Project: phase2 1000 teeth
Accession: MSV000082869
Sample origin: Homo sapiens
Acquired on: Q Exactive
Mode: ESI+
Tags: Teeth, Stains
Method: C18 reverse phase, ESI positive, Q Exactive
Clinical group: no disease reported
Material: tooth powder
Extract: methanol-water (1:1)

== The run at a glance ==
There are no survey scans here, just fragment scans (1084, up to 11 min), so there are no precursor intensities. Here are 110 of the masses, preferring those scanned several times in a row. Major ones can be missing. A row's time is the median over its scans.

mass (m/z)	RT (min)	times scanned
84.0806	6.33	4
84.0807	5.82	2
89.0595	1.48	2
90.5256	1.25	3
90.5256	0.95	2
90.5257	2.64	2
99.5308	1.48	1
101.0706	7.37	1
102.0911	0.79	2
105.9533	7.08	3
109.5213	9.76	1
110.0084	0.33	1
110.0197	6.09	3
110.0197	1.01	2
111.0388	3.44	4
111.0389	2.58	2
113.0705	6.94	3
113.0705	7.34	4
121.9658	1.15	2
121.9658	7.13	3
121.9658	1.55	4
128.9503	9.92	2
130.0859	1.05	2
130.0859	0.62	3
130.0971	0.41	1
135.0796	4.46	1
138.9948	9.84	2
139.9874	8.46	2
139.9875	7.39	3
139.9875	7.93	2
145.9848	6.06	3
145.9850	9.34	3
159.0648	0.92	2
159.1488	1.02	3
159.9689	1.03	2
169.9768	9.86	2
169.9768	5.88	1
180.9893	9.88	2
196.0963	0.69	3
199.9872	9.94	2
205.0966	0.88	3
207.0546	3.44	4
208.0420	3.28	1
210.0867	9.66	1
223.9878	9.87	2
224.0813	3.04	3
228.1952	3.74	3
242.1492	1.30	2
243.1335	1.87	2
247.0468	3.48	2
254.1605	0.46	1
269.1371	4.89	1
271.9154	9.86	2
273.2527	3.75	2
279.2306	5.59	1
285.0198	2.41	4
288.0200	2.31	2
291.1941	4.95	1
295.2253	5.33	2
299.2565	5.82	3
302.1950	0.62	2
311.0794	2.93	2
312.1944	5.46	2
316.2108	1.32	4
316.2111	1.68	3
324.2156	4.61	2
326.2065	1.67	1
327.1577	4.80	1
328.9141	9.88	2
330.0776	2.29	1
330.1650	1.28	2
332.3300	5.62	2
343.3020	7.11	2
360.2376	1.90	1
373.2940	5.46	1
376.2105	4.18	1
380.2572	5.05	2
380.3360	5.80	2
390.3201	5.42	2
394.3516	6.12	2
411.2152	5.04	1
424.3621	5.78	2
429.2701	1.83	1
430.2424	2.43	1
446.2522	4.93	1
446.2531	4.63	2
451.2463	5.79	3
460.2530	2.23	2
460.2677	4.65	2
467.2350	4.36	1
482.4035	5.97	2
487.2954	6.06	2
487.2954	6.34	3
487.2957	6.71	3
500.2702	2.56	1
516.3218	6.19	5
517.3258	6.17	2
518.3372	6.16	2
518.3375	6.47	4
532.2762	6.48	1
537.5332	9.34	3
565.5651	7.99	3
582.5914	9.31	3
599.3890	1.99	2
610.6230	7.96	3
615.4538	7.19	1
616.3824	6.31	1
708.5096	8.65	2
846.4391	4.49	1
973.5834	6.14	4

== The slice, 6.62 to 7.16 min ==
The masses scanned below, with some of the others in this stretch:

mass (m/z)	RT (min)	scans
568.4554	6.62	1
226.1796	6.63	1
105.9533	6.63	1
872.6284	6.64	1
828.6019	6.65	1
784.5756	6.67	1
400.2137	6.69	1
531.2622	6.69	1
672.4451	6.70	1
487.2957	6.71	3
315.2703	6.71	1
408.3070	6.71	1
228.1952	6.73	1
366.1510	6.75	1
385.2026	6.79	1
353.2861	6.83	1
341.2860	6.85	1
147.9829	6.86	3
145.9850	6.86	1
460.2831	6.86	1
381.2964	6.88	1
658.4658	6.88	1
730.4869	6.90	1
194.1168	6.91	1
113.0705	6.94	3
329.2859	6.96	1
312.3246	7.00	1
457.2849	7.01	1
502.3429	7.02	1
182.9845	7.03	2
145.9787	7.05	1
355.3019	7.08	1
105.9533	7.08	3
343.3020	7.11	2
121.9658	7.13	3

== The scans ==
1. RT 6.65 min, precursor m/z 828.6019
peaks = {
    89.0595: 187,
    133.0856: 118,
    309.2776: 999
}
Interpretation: [M+NH4]+ of C42H82O14; a weak lead is CCCCCCCCC=CCCCCCCCC(=O)OCCOCCOCCOCCOCCOCCOCCOCCOCCOCCOCCOCCO or something close to it. (p = 0.68).
Annotated peaks: 89.0595: C4H9O2+; 133.0856: C6H13O3+; 309.2776: C20H37O2+

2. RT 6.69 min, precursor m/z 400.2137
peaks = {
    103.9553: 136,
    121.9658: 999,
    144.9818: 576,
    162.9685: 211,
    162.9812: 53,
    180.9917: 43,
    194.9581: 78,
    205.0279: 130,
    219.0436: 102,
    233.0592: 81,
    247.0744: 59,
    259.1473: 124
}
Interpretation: Tentative formulas, best first: C20H34NO5S+, score 0.28.

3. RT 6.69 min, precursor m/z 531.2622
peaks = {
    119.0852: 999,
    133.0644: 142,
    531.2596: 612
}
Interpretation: Tentative formulas, best first: C22H43O14+, score 0.65; C35H35N2O3+, score 0.23. Top candidate: [M+H]+ of C22H42O14. Assuming C22H43O14+: fragments: 133.0644 C9H9O+, 119.0852 C9H11+.

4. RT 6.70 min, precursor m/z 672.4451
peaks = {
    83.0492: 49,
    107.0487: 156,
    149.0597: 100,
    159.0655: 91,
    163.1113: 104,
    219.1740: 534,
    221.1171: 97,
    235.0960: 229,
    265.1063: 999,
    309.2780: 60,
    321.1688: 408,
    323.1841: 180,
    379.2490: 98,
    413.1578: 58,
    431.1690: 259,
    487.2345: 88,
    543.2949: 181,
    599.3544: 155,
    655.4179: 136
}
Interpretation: C39H62NO8+; most likely C39H58O8 as [M+NH4]+. No structure assigned. (p = 0.90).
Annotated peaks: 83.0492: C5H7O+; 107.0487: C7H7O+; 149.0597: C9H9O2+; 159.0655: C7H11O4+; 163.1113: C11H15O+; 219.1740: C15H23O+; 221.1171: C13H17O3+; 235.0960: C13H15O4+; 265.1063: C14H17O5+; 309.2780: C20H37O2+; 321.1688: C18H25O5+; 323.1841: C18H27O5+; 431.1690: C23H27O8+; 543.2949: C31H43O8+; 599.3544: C35H51O8+ (C4H11N lost); 655.4179: C39H59O8+ (NH3 lost)

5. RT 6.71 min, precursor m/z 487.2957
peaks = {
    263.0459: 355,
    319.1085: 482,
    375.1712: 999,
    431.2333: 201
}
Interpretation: [M+H]+ of C29H43O4P; best candidate, uncertain: CC(C)(C)c1cc2c(c(C(C)(C)C)c1)OP(=O)(O)Oc1c(cc(C(C)(C)C)cc1C(C)(C)C)C2. (p = 0.54).
Annotated peaks: 263.0459: C13H12O4P+; 319.1085: C17H20O4P+; 375.1712: C21H28O4P+; 431.2333: C25H36O4P+ (C4H8 lost)
Chance of each structure for C29H43O4P [M+H]+: CC(C)(C)c1cc2c(c(C(C)(C)C)c1)OP(=O)(O)Oc1c(cc(C(C)(C)C)cc1C(C)(C)C)C2: 0.54; CC(C)(C)c1ccc2c(C(C)(C)C)c1Cc1c(C(C)(C)C)ccc(c1C(C)(C)C)OP(=O)(O)O2: 0.04; COP1(=O)Oc2c(cc(C(C)(C)C)cc2C(C)(C)C)-c2cc(C(C)(C)C)cc(C(C)(C)C)c2O1: 0.04; CC(C)(C)c1cc2c(c(C(C)(C)C)c1)Cc1c(cc(C(C)(C)C)cc1C(C)(C)C)OP(=O)(O)O2: 0.04; something else: 0.34

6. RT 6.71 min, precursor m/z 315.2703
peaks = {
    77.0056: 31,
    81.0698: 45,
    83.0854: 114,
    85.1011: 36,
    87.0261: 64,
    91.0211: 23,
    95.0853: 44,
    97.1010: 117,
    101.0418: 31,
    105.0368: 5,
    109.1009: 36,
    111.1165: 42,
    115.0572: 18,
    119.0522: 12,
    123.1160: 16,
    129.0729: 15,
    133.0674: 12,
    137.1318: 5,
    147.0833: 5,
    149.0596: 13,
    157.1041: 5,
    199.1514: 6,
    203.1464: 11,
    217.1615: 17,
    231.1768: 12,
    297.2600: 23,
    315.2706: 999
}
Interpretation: C19H39OS+; most likely C19H38OS as [M+H]+. No structure assigned. (p = 0.77).
Annotated peaks: 77.0056: C2H5OS+; 81.0698: C6H9+; 83.0854: C6H11+; 85.1011: C6H13+; 87.0261: C4H7S+; 91.0211: C3H7OS+; 95.0853: C7H11+; 97.1010: C7H13+; 101.0418: C5H9S+; 105.0368: C4H9OS+; 109.1009: C8H13+; 111.1165: C8H15+; 115.0572: C6H11S+; 119.0522: C5H11OS+; 123.1160: C9H15+; 129.0729: C7H13S+; 133.0674: C6H13OS+; 137.1318: C10H17+; 147.0833: C7H15OS+; 157.1041: C9H17S+; 199.1514: C12H23S+; 203.1464: C11H23OS+; 217.1615: C12H25OS+ (C7H14 lost); 231.1768: C13H27OS+ (C6H12 lost); 297.2600: C19H37S+ (H2O lost); 315.2706: C19H39OS+ precursor

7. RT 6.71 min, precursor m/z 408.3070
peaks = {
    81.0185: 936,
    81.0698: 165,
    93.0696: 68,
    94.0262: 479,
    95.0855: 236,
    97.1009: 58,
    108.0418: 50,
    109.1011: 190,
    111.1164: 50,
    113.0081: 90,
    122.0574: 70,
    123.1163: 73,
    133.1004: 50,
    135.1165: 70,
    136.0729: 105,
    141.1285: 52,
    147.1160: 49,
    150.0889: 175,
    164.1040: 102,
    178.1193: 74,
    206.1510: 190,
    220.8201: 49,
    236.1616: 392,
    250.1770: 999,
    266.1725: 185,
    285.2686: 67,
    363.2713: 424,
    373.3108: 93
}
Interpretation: C22H43NNaO4+; most likely C22H43NO4 as [M+Na]+. No structure assigned. This ion alone may not settle the call. (p = 0.87).
Annotated peaks: 81.0698: C6H9+; 93.0696: C7H9+; 94.0262: C3H5NNaO+; 95.0855: C7H11+; 97.1009: C7H13+; 108.0418: C4H7NNaO+; 109.1011: C8H13+; 111.1164: C8H15+; 122.0574: C5H9NNaO+; 123.1163: C9H15+; 133.1004: C10H13+; 135.1165: C10H15+; 136.0729: C6H11NNaO+; 147.1160: C11H15+; 150.0889: C7H13NNaO+; 164.1040: C8H15NNaO+; 178.1193: C9H17NNaO+; 206.1510: C11H21NNaO+; 236.1616: C12H23NNaO2+; 250.1770: C13H25NNaO2+; 266.1725: C13H25NNaO3+

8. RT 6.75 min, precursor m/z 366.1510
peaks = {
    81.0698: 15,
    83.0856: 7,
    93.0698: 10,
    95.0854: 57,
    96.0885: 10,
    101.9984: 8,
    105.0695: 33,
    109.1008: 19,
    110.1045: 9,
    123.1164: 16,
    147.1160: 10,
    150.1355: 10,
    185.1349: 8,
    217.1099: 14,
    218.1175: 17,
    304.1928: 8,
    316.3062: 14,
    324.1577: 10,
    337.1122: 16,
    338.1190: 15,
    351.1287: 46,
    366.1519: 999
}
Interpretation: Losses from the precursor: C2H4 to 338.1190. Low-mass fragments fit 147.1160 C11H15+, 123.1164 C9H15+, 109.1008 C8H13+, 105.0695 C8H9+, 95.0854 C7H11+, 93.0698 C7H9+, 83.0856 C6H11+, 81.0698 C6H9+. Tentative formulas, best first: C22H24NO2S+, score 0.36.

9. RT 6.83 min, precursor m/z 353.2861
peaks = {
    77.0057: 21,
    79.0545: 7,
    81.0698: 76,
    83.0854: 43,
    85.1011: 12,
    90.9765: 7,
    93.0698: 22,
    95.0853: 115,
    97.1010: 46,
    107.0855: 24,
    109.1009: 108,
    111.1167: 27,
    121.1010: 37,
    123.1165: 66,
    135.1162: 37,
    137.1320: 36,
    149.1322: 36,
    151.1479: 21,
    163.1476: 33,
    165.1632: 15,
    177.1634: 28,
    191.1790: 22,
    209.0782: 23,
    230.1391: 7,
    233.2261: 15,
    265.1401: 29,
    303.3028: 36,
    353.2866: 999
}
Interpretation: Low-mass fragments fit 165.1632 C12H21+, 163.1476 C12H19+, 151.1479 C11H19+, 149.1322 C11H17+, 137.1320 C10H17+, 135.1162 C10H15+, 123.1165 C9H15+, 121.1010 C9H13+, 111.1167 C8H15+, 109.1009 C8H13+, 107.0855 C8H11+, 97.1010 C7H13+, 95.0853 C7H11+, 93.0698 C7H9+, 85.1011 C6H13+, 83.0854 C6H11+, 81.0698 C6H9+, 79.0545 C6H7+. Tentative formulas, best first: C22H41OS+, score 0.43.

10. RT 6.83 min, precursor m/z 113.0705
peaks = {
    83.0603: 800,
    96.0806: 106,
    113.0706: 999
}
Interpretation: C5H9N2O+; most likely C5H8N2O as [M+H]+. No structure assigned. (p = 0.82).
Annotated peaks: 83.0603: C4H7N2+ (CH2O lost); 113.0706: C5H9N2O+ precursor
Chance of each structure for C5H8N2O [M+H]+: (1-methylpyrazol-4-yl)methanol, Cn1cc(CO)cn1: 0.04; 2H-pyrimidin-1-ylmethanol, OCN1C=CC=NC1: 0.04; (2-methylpyrazol-3-yl)methanol, Cn1nccc1CO: 0.04; (4-methylpyrazol-1-yl)methanol, Cc1cnn(CO)c1: 0.04; something else: 0.84

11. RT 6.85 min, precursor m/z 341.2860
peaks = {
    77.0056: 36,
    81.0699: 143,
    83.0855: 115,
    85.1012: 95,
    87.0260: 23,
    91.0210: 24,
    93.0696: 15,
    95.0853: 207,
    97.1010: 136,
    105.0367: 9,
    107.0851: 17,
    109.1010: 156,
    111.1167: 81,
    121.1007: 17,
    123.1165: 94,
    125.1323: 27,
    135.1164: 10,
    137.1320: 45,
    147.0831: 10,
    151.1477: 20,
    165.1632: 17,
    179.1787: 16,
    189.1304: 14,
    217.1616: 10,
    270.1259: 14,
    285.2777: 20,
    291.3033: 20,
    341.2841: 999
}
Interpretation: Low-mass fragments fit 165.1632 C12H21+, 151.1477 C11H19+, 137.1320 C10H17+, 125.1323 C9H17+, 123.1165 C9H15+, 121.1007 C9H13+, 111.1167 C8H15+, 109.1010 C8H13+, 107.0851 C8H11+, 97.1010 C7H13+, 95.0853 C7H11+, 93.0696 C7H9+, 85.1012 C6H13+, 83.0855 C6H11+, 81.0699 C6H9+. Tentative formulas, best first: C21H41OS+, score 0.45.

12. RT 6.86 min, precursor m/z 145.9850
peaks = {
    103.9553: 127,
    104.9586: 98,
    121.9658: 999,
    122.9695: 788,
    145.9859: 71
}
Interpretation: Likely inorganic or metal-containing ion. (p = 0.80)

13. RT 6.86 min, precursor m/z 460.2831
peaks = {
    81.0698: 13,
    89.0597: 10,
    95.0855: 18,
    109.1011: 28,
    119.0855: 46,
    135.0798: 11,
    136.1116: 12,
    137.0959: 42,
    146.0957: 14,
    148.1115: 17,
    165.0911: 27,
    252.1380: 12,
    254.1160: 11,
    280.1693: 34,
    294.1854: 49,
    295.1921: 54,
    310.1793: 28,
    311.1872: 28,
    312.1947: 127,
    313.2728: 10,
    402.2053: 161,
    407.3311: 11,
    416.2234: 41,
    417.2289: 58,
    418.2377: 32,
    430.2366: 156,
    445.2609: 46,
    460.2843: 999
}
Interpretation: Ion formula probably C30H38NO3+. A better scan would help confirm this. (p = 0.80).
Annotated peaks: 81.0698: C6H9+; 95.0855: C7H11+; 109.1011: C8H13+; 119.0855: C9H11+; 135.0798: C9H11O+; 136.1116: C9H14N+; 137.0959: C9H13O+; 146.0957: C10H12N+; 148.1115: C10H14N+; 165.0911: C10H13O2+; 252.1380: C17H18NO+; 254.1160: C16H16NO2+; 280.1693: C19H22NO+; 294.1854: C20H24NO+; 295.1921: C20H25NO+•; 310.1793: C20H24NO2+; 311.1872: C20H25NO2+•; 312.1947: C20H26NO2+; 402.2053: C26H28NO3+ (C4H10 lost); 417.2289: C27H31NO3+•; 418.2377: C27H32NO3+ (C3H6 lost); 430.2366: C28H32NO3+ (C2H6 lost); 445.2609: C29H35NO3+•; 460.2843: C30H38NO3+ precursor

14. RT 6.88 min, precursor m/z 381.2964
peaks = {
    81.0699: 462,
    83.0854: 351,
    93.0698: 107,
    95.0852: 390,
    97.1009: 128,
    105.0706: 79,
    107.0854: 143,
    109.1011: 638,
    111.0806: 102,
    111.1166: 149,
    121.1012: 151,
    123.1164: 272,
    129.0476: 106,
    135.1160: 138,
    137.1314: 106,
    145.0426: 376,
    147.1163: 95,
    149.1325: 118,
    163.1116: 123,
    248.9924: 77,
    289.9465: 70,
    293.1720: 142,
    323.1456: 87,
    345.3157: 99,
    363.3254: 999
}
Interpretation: Low-mass fragments fit 163.1116 C11H15O+, 149.1325 C11H17+, 147.1163 C11H15+, 137.1314 C10H17+, 135.1160 C10H15+, 123.1164 C9H15+, 121.1012 C9H13+, 111.1166 C8H15+, 111.0806 C7H11O+, 109.1011 C8H13+, 107.0854 C8H11+, 97.1009 C7H13+, 95.0852 C7H11+, 93.0698 C7H9+, 83.0854 C6H11+, 81.0699 C6H9+.

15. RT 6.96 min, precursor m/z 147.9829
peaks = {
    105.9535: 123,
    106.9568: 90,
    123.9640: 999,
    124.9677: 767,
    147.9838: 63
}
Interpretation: Likely inorganic or metal-containing ion. (p = 0.80)

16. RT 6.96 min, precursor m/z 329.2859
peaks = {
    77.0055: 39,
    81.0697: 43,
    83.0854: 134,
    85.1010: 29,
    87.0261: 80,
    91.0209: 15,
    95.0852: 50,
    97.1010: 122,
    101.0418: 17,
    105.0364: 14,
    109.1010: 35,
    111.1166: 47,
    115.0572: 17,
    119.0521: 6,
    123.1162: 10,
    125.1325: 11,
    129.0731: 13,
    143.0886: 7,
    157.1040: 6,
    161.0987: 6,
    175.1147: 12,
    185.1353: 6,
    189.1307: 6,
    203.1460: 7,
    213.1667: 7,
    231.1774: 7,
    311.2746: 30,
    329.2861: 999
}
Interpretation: C20H41OS+; most likely C20H40OS as [M+H]+. No structure assigned. (p = 0.75).
Annotated peaks: 77.0055: C2H5OS+; 81.0697: C6H9+; 83.0854: C6H11+; 85.1010: C6H13+; 87.0261: C4H7S+; 91.0209: C3H7OS+; 95.0852: C7H11+; 97.1010: C7H13+; 101.0418: C5H9S+; 105.0364: C4H9OS+; 109.1010: C8H13+; 111.1166: C8H15+; 115.0572: C6H11S+; 119.0521: C5H11OS+; 123.1162: C9H15+; 125.1325: C9H17+; 129.0731: C7H13S+; 143.0886: C8H15S+; 157.1040: C9H17S+; 161.0987: C8H17OS+; 175.1147: C9H19OS+; 185.1353: C11H21S+; 189.1307: C10H21OS+; 203.1460: C11H23OS+; 213.1667: C13H25S+; 231.1774: C13H27OS+ (C7H14 lost); 311.2746: C20H39S+ (H2O lost); 329.2861: C20H41OS+ precursor

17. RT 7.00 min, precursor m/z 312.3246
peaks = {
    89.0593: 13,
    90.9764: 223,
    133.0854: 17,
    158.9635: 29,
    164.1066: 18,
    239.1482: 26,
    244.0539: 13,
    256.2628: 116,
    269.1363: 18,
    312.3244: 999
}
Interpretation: Ion formula probably C20H42NO+. A better scan would help confirm this.

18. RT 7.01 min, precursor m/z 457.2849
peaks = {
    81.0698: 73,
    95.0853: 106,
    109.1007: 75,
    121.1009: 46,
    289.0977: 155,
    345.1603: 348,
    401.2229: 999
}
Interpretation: Ion formula probably C28H42O3P+. (p = 0.71).
Annotated peaks: 81.0698: C6H9+; 95.0853: C7H11+; 109.1007: C8H13+; 121.1009: C9H13+; 289.0977: C16H18O3P+; 345.1603: C20H26O3P+; 401.2229: C24H34O3P+ (C4H8 lost)
Chance of each structure for C28H41O3P [M+H]+: CC(C)(C)c1cc(C(C)(C)C)c2op(O)oc3c(C(C)(C)C)cc(C(C)(C)C)cc3c2c1: 0.27; something else: 0.73

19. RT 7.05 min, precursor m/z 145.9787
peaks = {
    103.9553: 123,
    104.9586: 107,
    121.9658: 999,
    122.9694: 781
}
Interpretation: Likely inorganic or metal-containing ion. (p = 0.80)

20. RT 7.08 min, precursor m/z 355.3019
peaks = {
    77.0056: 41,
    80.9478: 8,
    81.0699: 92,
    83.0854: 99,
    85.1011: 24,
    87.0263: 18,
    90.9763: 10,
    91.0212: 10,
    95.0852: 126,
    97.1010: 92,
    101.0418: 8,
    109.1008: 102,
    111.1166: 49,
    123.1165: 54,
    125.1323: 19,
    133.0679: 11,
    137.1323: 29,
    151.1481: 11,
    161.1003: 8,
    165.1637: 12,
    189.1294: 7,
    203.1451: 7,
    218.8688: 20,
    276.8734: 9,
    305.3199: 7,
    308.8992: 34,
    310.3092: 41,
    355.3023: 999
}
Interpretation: Low-mass fragments fit 165.1637 C12H21+, 151.1481 C11H19+, 137.1323 C10H17+, 125.1323 C9H17+, 123.1165 C9H15+, 111.1166 C8H15+, 109.1008 C8H13+, 97.1010 C7H13+, 95.0852 C7H11+, 85.1011 C6H13+, 83.0854 C6H11+, 81.0699 C6H9+. Tentative formulas, best first: C22H43OS+, score 0.31.

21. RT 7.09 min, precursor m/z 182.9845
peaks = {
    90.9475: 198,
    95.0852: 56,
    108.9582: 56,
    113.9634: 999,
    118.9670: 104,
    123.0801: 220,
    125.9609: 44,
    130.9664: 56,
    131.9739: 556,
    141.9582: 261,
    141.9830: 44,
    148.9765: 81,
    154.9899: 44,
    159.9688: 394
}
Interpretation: Likely inorganic or metal-containing ion. (p = 0.80)

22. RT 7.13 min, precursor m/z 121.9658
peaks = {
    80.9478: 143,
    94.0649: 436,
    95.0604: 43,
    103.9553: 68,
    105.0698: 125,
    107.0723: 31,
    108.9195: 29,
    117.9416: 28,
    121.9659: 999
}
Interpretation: Losses from the precursor: H2O to 103.9553.

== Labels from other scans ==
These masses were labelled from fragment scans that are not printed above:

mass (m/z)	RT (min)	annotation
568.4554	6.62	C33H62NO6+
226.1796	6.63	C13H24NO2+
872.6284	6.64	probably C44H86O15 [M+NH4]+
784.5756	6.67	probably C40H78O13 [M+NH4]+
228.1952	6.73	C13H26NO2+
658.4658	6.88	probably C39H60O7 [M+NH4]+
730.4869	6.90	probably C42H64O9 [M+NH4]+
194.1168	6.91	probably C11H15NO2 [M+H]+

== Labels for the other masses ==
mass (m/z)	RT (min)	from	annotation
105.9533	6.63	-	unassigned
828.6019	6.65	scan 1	tentatively CCCCCCCCC=CCCCCCCCC(=O)OCCOCCOCCOCCOCCOCCOCCOCCOCCOCCOCCOCCO or an isomer, C42H82O14 [M+NH4]+, usually a lab contaminant
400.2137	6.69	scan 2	unassigned
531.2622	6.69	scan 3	unassigned
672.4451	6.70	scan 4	probably C39H58O8 [M+NH4]+
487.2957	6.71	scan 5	tentatively CC(C)(C)c1cc2c(c(C(C)(C)C)c1)OP(=O)(O)Oc1c(cc(C(C)(C)C)cc1C(C)(C)C)C2, C29H43O4P [M+H]+, usually a lab contaminant
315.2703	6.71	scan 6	probably C19H38OS [M+H]+
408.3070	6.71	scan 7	probably C22H43NO4 [M+Na]+
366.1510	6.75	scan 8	unassigned
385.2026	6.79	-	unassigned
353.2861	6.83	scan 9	unassigned
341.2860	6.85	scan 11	unassigned
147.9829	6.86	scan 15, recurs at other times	probably an inorganic or metal-containing ion (perhaps background, or a peak's tail)
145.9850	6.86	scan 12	probably an inorganic or metal-containing ion
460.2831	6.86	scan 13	tentatively C30H38NO3+
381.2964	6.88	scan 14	unassigned
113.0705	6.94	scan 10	probably C5H8N2O [M+H]+
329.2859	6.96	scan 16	probably C20H40OS [M+H]+
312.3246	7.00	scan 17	tentatively C20H42NO+
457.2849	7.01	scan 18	tentatively C28H42O3P+
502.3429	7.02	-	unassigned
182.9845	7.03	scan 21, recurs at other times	probably an inorganic or metal-containing ion (perhaps background, or a peak's tail)
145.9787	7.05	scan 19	probably an inorganic or metal-containing ion
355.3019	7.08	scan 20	unassigned
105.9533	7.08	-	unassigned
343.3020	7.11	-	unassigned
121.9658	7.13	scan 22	unassigned